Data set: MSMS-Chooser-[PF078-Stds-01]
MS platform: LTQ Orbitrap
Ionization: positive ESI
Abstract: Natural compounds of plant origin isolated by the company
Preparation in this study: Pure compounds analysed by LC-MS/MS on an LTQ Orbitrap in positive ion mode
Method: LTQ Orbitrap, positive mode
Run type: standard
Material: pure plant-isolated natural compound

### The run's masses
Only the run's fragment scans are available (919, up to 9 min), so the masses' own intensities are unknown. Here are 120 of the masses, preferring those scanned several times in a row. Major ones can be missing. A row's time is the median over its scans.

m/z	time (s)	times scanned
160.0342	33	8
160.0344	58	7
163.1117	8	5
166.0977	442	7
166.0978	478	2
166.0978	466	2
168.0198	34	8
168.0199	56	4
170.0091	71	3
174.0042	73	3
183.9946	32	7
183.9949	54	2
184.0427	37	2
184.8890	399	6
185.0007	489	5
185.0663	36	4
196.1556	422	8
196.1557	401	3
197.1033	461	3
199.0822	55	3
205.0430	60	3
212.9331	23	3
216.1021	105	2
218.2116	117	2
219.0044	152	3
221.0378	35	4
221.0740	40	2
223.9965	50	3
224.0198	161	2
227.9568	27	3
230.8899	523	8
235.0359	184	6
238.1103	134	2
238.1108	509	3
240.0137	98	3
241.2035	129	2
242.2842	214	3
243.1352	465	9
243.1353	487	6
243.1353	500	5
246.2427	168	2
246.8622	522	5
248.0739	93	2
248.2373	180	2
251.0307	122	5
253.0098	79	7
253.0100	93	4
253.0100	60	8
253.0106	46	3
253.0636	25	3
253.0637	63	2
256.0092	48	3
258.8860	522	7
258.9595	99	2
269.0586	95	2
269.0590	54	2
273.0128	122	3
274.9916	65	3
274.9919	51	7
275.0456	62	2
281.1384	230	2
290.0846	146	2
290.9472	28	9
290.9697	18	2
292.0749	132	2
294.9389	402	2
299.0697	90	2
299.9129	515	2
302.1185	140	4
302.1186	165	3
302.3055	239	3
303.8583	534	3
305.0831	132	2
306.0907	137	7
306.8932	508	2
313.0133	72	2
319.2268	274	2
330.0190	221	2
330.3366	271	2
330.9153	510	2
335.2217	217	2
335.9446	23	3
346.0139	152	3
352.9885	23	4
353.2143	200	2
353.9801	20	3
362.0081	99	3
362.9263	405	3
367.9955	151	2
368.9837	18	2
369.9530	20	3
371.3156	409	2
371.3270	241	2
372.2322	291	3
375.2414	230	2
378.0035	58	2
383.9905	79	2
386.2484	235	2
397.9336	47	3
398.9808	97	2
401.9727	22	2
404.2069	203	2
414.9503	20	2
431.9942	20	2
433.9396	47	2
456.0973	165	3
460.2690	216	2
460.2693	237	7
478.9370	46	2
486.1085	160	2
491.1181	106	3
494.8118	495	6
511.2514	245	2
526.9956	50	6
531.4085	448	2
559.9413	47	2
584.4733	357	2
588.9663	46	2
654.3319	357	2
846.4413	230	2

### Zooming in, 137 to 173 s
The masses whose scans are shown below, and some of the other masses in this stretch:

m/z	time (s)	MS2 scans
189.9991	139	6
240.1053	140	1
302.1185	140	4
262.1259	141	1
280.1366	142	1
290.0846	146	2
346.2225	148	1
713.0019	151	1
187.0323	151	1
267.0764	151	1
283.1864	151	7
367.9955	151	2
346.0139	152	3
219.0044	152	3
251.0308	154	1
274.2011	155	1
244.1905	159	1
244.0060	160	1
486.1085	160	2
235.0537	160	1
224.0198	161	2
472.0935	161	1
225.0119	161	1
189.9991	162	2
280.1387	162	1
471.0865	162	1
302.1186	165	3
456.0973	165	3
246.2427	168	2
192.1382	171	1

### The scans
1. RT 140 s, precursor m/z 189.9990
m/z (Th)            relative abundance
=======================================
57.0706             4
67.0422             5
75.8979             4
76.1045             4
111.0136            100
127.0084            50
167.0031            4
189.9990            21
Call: Best ion formula, uncertain: C6H8NO2S2+.
Peaks:
111.0136 C5H5NS+•
127.0084 C5H5NOS+•
189.9990 precursor
Ranked candidates for C6H7NO2S2 [M+H]+:
3-methylsulfonyl-1H-pyridine-2-thione, CS(=O)(=O)c1ccc[nH]c1=S: 0.25
5-methylsulfonyl-1H-pyridine-2-thione, CS(=O)(=O)c1ccc(=S)[nH]c1: 0.13
CS(=O)(=O)c1c[nH]ccc1=S (in silico): 0.03
not listed: 0.59

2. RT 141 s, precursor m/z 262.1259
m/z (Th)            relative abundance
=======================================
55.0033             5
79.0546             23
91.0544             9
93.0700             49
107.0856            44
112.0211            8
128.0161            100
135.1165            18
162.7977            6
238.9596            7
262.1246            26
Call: Best ion formula, uncertain: C15H20NOS+.
Peaks:
79.0546 C6H7+
91.0544 C7H7+
93.0700 C7H9+
107.0856 C8H11+
112.0211 C5H6NS+
128.0161 C5H6NOS+
135.1165 C10H15+
262.1246 precursor

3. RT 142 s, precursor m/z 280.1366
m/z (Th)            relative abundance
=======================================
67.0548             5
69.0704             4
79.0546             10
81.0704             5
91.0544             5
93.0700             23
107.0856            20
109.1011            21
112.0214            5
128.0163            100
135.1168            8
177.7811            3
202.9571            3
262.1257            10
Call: Best ion formula, uncertain: C15H22NO2S+. This ion alone may not settle the call.
Peaks:
67.0548 C5H7+
69.0704 C5H9+
79.0546 C6H7+
81.0704 C6H9+
91.0544 C7H7+
93.0700 C7H9+
107.0856 C8H11+
109.1011 C8H13+
112.0214 C5H6NS+
128.0163 C5H6NOS+
135.1168 C10H15+
262.1257 C15H20NOS+ (loss of H2O)

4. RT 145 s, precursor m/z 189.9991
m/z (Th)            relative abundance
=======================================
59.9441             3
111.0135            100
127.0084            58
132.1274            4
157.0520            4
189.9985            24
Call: Formula candidates: C6H8NO2S2+, score 0.31. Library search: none.

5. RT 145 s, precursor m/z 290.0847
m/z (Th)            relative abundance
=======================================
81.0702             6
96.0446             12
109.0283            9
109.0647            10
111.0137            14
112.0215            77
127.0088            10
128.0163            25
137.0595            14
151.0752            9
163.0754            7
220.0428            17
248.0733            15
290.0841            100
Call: Likely formula C15H15NO3S ([M+H]+, ion C15H16NO3S+).
Peaks:
81.0702 C6H9+
96.0446 C5H6NO+
109.0283 C6H5O2+
109.0647 C7H9O+
111.0137 C5H5NS+•
112.0215 C5H6NS+
127.0088 C5H5NOS+•
128.0163 C5H6NOS+
137.0595 C8H9O2+
151.0752 C9H11O2+
163.0754 C10H11O2+
220.0428 C11H10NO2S+ (loss of C4H6O)
248.0733 C13H14NO2S+ (loss of C2H2O)
290.0841 precursor

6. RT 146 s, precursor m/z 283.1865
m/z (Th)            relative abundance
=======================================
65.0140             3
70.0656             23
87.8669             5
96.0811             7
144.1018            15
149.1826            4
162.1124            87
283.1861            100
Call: [M+H]+ of C11H26N2O6, probably Bis-tris propane, OCC(CO)(CO)NCCCNC(CO)(CO)CO.
Peaks:
70.0656 C4H8N+
96.0811 C6H10N+
144.1018 C7H14NO2+
162.1124 C7H16NO3+
283.1861 precursor
Ranked candidates for C11H26N2O6 [M+H]+:
Bis-tris propane, OCC(CO)(CO)NCCCNC(CO)(CO)CO: 0.72
not listed: 0.28

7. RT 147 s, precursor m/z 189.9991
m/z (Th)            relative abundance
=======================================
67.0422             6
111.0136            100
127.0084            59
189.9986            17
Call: Best ion formula, uncertain: C6H8NO2S2+.
Peaks:
111.0136 C5H5NS+•
127.0084 C5H5NOS+•
189.9986 precursor
Ranked candidates for C6H7NO2S2 [M+H]+:
3-methylsulfonyl-1H-pyridine-2-thione, CS(=O)(=O)c1ccc[nH]c1=S: 0.25
5-methylsulfonyl-1H-pyridine-2-thione, CS(=O)(=O)c1ccc(=S)[nH]c1: 0.13
CS(=O)(=O)c1c[nH]ccc1=S (in silico): 0.03
not listed: 0.59

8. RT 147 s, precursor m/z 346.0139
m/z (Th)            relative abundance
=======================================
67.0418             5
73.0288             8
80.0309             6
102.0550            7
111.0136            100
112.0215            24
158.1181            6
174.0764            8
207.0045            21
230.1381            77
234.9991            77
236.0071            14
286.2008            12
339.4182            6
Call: [M+H]+ of C15H11N3OS3; best candidate, uncertain: O=C1NC(c2cccs2)Nc2c1sc(=S)n2-c1ccccc1.
Peaks:
111.0136 C5H5NS+•
112.0215 C5H6NS+
207.0045 C9H7N2S2+
234.9991 C10H7N2OS2+
236.0071 C10H8N2OS2+•
Ranked candidates for C15H11N3OS3 [M+H]+:
O=C1NC(c2cccs2)Nc2c1sc(=S)n2-c1ccccc1: 0.66
not listed: 0.34

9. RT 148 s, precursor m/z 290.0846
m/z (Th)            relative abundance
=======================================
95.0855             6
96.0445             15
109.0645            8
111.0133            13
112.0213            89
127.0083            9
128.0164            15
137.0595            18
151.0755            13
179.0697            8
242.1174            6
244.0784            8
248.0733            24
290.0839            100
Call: Likely formula C15H15NO3S ([M+H]+, ion C15H16NO3S+).
Peaks:
95.0855 C7H11+
96.0445 C5H6NO+
109.0645 C7H9O+
111.0133 C5H5NS+•
112.0213 C5H6NS+
127.0083 C5H5NOS+•
128.0164 C5H6NOS+
137.0595 C8H9O2+
151.0755 C9H11O2+
179.0697 C10H11O3+
242.1174 C15H16NO2+ (loss of OS)
244.0784 C14H14NOS+ (loss of CH2O2)
248.0733 C13H14NO2S+ (loss of C2H2O)
290.0839 precursor

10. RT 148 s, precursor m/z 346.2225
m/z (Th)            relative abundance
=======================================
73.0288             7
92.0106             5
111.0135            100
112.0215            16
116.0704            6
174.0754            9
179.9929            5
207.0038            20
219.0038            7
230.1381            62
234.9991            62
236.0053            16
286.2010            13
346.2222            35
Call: Best ion formula, uncertain: C17H32NO6+. The call may need more than this one scan. Some main peaks are unassigned, so the spectrum may be mixed.

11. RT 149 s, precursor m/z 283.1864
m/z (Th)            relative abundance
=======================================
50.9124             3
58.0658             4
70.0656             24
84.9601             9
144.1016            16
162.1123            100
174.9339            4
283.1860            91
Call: [M+H]+ of C11H26N2O6, probably Bis-tris propane, OCC(CO)(CO)NCCCNC(CO)(CO)CO. Class: Organonitrogen compounds.
Peaks:
58.0658 C3H8N+
70.0656 C4H8N+
144.1016 C7H14NO2+
162.1123 C7H16NO3+
283.1860 precursor
Ranked candidates for C11H26N2O6 [M+H]+:
Bis-tris propane, OCC(CO)(CO)NCCCNC(CO)(CO)CO: 0.72
not listed: 0.28

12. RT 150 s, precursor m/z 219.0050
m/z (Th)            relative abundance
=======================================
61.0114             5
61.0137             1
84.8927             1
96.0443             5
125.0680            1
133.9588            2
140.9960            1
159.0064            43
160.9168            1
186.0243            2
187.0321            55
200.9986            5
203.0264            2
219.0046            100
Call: Best ion formula, uncertain: C10H7N2S2+. May be an in-source fragment.
Peaks:
187.0321 C10H7N2S+ (loss of S)
219.0046 precursor

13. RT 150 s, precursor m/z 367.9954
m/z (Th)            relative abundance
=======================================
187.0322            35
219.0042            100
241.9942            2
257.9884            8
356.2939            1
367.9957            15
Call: Comes out with scan 8, and together they fit one molecule, C15H11N3OS3, as [M+H]+ there and [M+Na]+ here. [M+Na]+ of C15H11N3OS3; best candidate, uncertain: O=C1NC(c2cccs2)Nc2c1sc(=S)n2-c1ccccc1. This ion alone may not settle the call.
Peaks:
187.0322 C10H7N2S+
219.0042 C10H7N2S2+
367.9957 precursor

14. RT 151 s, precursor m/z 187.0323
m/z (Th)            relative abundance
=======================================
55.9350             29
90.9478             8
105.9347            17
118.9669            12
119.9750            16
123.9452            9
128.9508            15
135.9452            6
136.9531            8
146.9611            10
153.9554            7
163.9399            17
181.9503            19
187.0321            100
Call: Best ion formula, uncertain: C10H7N2S+. May be an in-source fragment. Some main peaks are unassigned, so the spectrum may be mixed.

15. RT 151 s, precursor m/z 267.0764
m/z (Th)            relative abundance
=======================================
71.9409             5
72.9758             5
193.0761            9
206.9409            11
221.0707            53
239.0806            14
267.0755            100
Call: Likely formula C15H10N2O3 ([M+H]+, ion C15H11N2O3+).
Peaks:
193.0761 C13H9N2+ (loss of C2H2O3)
221.0707 C14H9N2O+ (loss of CH2O2)
239.0806 C14H11N2O2+ (loss of CO)
267.0755 precursor

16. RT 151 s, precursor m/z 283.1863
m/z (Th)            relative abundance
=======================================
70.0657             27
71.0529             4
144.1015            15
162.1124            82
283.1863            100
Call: [M+H]+ of C11H26N2O6, probably Bis-tris propane, OCC(CO)(CO)NCCCNC(CO)(CO)CO.
Peaks:
70.0657 C4H8N+
144.1015 C7H14NO2+
162.1124 C7H16NO3+
283.1863 precursor
Ranked candidates for C11H26N2O6 [M+H]+:
Bis-tris propane, OCC(CO)(CO)NCCCNC(CO)(CO)CO: 0.73
not listed: 0.27

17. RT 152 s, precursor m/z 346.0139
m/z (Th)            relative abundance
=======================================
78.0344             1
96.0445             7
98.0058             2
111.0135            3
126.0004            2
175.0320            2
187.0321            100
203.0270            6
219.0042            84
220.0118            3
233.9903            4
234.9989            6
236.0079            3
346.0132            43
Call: [M+H]+ of C15H11N3OS3; best candidate, uncertain: O=C1NC(c2cccs2)Nc2c1sc(=S)n2-c1ccccc1. A better scan would help confirm this.
Peaks:
96.0445 C5H6NO+
187.0321 C10H7N2S+
203.0270 C10H7N2OS+
219.0042 C10H7N2S2+
234.9989 C10H7N2OS2+
346.0132 precursor
Ranked candidates for C15H11N3OS3 [M+H]+:
O=C1NC(c2cccs2)Nc2c1sc(=S)n2-c1ccccc1: 0.60
not listed: 0.40

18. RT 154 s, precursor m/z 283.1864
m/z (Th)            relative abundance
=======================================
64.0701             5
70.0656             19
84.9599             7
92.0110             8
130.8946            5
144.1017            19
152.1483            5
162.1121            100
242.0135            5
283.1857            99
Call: [M+H]+ of C11H26N2O6, probably Bis-tris propane, OCC(CO)(CO)NCCCNC(CO)(CO)CO. Class: Organonitrogen compounds.
Peaks:
70.0656 C4H8N+
144.1017 C7H14NO2+
162.1121 C7H16NO3+
283.1857 precursor
Ranked candidates for C11H26N2O6 [M+H]+:
Bis-tris propane, OCC(CO)(CO)NCCCNC(CO)(CO)CO: 0.71
not listed: 0.29

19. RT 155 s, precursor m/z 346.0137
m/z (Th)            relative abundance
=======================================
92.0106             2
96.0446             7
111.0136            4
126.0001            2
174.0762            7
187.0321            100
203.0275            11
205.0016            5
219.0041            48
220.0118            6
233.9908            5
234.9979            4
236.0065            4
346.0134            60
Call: [M+H]+ of C15H11N3OS3; best candidate, uncertain: O=C1NC(c2cccs2)Nc2c1sc(=S)n2-c1ccccc1. A better scan would help confirm this.
Peaks:
96.0446 C5H6NO+
187.0321 C10H7N2S+
203.0275 C10H7N2OS+
219.0041 C10H7N2S2+
234.9979 C10H7N2OS2+
346.0134 precursor
Ranked candidates for C15H11N3OS3 [M+H]+:
O=C1NC(c2cccs2)Nc2c1sc(=S)n2-c1ccccc1: 0.60
not listed: 0.40

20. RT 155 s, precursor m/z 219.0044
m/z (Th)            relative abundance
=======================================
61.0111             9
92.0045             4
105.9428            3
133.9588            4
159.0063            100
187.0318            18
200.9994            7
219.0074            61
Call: Formula candidates: C7H8O6P+, score 0.09. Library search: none.

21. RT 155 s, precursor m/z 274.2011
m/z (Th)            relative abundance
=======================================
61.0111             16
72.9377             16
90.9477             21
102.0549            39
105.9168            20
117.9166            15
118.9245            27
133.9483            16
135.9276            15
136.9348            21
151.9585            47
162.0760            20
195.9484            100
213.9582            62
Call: Likely inorganic or metal-containing ion.

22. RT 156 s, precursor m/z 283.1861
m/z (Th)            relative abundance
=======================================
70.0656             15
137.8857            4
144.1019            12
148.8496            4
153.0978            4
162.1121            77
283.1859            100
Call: [M+H]+ of C11H26N2O6, probably Bis-tris propane, OCC(CO)(CO)NCCCNC(CO)(CO)CO.
Peaks:
70.0656 C4H8N+
144.1019 C7H14NO2+
162.1121 C7H16NO3+
283.1859 precursor
Ranked candidates for C11H26N2O6 [M+H]+:
Bis-tris propane, OCC(CO)(CO)NCCCNC(CO)(CO)CO: 0.72
not listed: 0.28

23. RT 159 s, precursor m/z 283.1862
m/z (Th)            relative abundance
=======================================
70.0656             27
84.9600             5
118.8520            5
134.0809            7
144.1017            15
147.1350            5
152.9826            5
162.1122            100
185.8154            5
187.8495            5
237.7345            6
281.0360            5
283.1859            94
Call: [M+H]+ of C11H26N2O6, probably Bis-tris propane, OCC(CO)(CO)NCCCNC(CO)(CO)CO.
Peaks:
70.0656 C4H8N+
134.0809 C5H12NO3+
144.1017 C7H14NO2+
162.1122 C7H16NO3+
283.1859 precursor
Ranked candidates for C11H26N2O6 [M+H]+:
Bis-tris propane, OCC(CO)(CO)NCCCNC(CO)(CO)CO: 0.71
not listed: 0.29

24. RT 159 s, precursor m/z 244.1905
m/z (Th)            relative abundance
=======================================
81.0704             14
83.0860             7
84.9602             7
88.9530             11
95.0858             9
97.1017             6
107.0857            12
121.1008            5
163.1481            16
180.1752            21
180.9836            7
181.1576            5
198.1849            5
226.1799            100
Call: Likely formula C13H25NO3 ([M+H]+, ion C13H26NO3+). Class: Fatty Acyls.
Peaks:
81.0704 C6H9+
83.0860 C6H11+
95.0858 C7H11+
97.1017 C7H13+
107.0857 C8H11+
121.1008 C9H13+
163.1481 C12H19+
180.1752 C12H22N+ (loss of CH2O2 + H2O)
181.1576 C12H21O+ (loss of CH5NO2)
198.1849 C12H24NO+ (loss of CH2O2)
226.1799 C13H24NO2+ (loss of H2O)
Ranked candidates for C13H25NO3 [M+H]+:
13-amino-13-oxotridecanoic acid, NC(=O)CCCCCCCCCCCC(=O)O (in silico): 0.21
not listed: 0.79

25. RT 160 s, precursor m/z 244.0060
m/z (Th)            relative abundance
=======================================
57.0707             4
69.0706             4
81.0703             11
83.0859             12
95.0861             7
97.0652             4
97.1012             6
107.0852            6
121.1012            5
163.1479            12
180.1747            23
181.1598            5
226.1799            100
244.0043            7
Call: No formula scored well. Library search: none.

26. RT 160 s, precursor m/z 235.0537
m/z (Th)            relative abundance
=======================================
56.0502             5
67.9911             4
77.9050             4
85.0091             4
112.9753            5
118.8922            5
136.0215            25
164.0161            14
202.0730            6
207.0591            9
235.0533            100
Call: Best ion formula, uncertain: C11H11N2O2S+.
Peaks:
56.0502 C3H6N+
136.0215 C7H6NS+ (loss of C4H5NO2)
164.0161 C8H6NOS+ (loss of C3H5NO)
202.0730 C11H10N2O2+•
207.0591 C10H11N2OS+ (loss of CO)
235.0533 precursor
Ranked candidates for C11H10N2O2S [M+H]+:
N-cyclopropyl-5-thiophen-2-yl-3-isoxazolecarboxamide, O=C(NC1CC1)c1cc(-c2cccs2)on1: 0.12
not listed: 0.88

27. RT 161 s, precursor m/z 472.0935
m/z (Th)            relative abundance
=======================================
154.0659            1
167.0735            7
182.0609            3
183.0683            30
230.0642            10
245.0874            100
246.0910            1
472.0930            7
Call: Formula candidates: C16H26NO11S2+, score 0.39. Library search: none.

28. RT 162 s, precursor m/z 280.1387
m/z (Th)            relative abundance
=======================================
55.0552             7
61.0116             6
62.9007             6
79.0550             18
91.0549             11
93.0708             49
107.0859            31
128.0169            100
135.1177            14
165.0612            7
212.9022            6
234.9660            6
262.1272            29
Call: Mass differences fit H2O to 262.1272. Small ions: 135.1177 C10H15+, 107.0859 C8H11+, 93.0708 C7H9+, 91.0549 C7H7+, 79.0550 C6H7+, 55.0552 C4H7+. No formula scored well. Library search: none.

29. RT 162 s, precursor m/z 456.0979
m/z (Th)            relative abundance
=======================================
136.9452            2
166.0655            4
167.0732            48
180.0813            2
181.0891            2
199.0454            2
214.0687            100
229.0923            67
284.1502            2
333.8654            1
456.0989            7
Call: Formula candidates: C19H22NO10S+, score 0.36. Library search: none.

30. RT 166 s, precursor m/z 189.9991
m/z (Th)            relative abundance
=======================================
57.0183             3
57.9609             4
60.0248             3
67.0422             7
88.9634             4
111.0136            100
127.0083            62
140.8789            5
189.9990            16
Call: Best ion formula, uncertain: C6H8NO2S2+. Class: Pyridines and derivatives.
Peaks:
111.0136 C5H5NS+•
127.0083 C5H5NOS+•
189.9990 precursor
Ranked candidates for C6H7NO2S2 [M+H]+:
3-methylsulfonyl-1H-pyridine-2-thione, CS(=O)(=O)c1ccc[nH]c1=S: 0.25
5-methylsulfonyl-1H-pyridine-2-thione, CS(=O)(=O)c1ccc(=S)[nH]c1: 0.13
CS(=O)(=O)c1c[nH]ccc1=S (in silico): 0.03
not listed: 0.59

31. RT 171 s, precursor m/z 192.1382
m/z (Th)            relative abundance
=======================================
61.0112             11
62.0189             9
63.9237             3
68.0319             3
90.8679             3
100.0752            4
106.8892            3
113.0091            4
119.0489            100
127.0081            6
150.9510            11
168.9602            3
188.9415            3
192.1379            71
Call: Composition C12H18NO+; not identified further. Class: Benzene and substituted derivatives.
Peaks:
119.0489 C8H7O+ (loss of C4H11N)
192.1379 precursor

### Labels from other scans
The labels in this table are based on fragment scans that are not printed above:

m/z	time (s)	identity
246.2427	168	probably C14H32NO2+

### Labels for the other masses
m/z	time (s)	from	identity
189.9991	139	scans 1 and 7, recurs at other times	tentatively C6H8NO2S2+ (perhaps background, or a peak's tail)
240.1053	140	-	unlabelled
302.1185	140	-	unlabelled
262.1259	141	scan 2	tentatively C15H20NOS+
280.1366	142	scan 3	tentatively C15H22NO2S+
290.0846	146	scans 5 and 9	probably C15H15NO3S [M+H]+
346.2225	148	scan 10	tentatively C17H32NO6+ (the spectrum may be mixed)
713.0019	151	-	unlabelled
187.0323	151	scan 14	tentatively C10H7N2S+ (the spectrum may be mixed)
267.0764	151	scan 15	probably C15H10N2O3 [M+H]+
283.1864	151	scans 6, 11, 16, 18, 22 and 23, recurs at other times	likely Bis-tris propane, C11H26N2O6 [M+H]+, usually a lab contaminant (perhaps background, or a peak's tail)
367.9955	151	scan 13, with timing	probably [M+Na]+ of the molecule that gives 346.0139 (tentatively O=C1NC(c2cccs2)Nc2c1sc(=S)n2-c1ccccc1)
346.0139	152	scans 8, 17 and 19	tentatively O=C1NC(c2cccs2)Nc2c1sc(=S)n2-c1ccccc1, C15H11N3OS3 [M+H]+
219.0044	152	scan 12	tentatively C10H7N2S2+
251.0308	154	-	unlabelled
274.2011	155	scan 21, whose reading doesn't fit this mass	unlabelled
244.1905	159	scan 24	probably C13H25NO3 [M+H]+
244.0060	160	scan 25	unlabelled
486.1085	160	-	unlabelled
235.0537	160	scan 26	tentatively C11H11N2O2S+
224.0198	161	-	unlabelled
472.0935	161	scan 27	unlabelled
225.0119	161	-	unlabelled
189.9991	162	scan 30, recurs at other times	tentatively C6H8NO2S2+ (perhaps background, or a peak's tail)
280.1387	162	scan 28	unlabelled
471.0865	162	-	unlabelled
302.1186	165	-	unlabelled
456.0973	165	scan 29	unlabelled
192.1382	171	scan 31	C12H18NO+

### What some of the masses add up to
- At 152 s, 2 masses probably come from one molecule, tentatively O=C1NC(c2cccs2)Nc2c1sc(=S)n2-c1ccccc1 (C15H11N3OS3): 346.0139 [M+H]+ and 367.9955 [M+Na]+.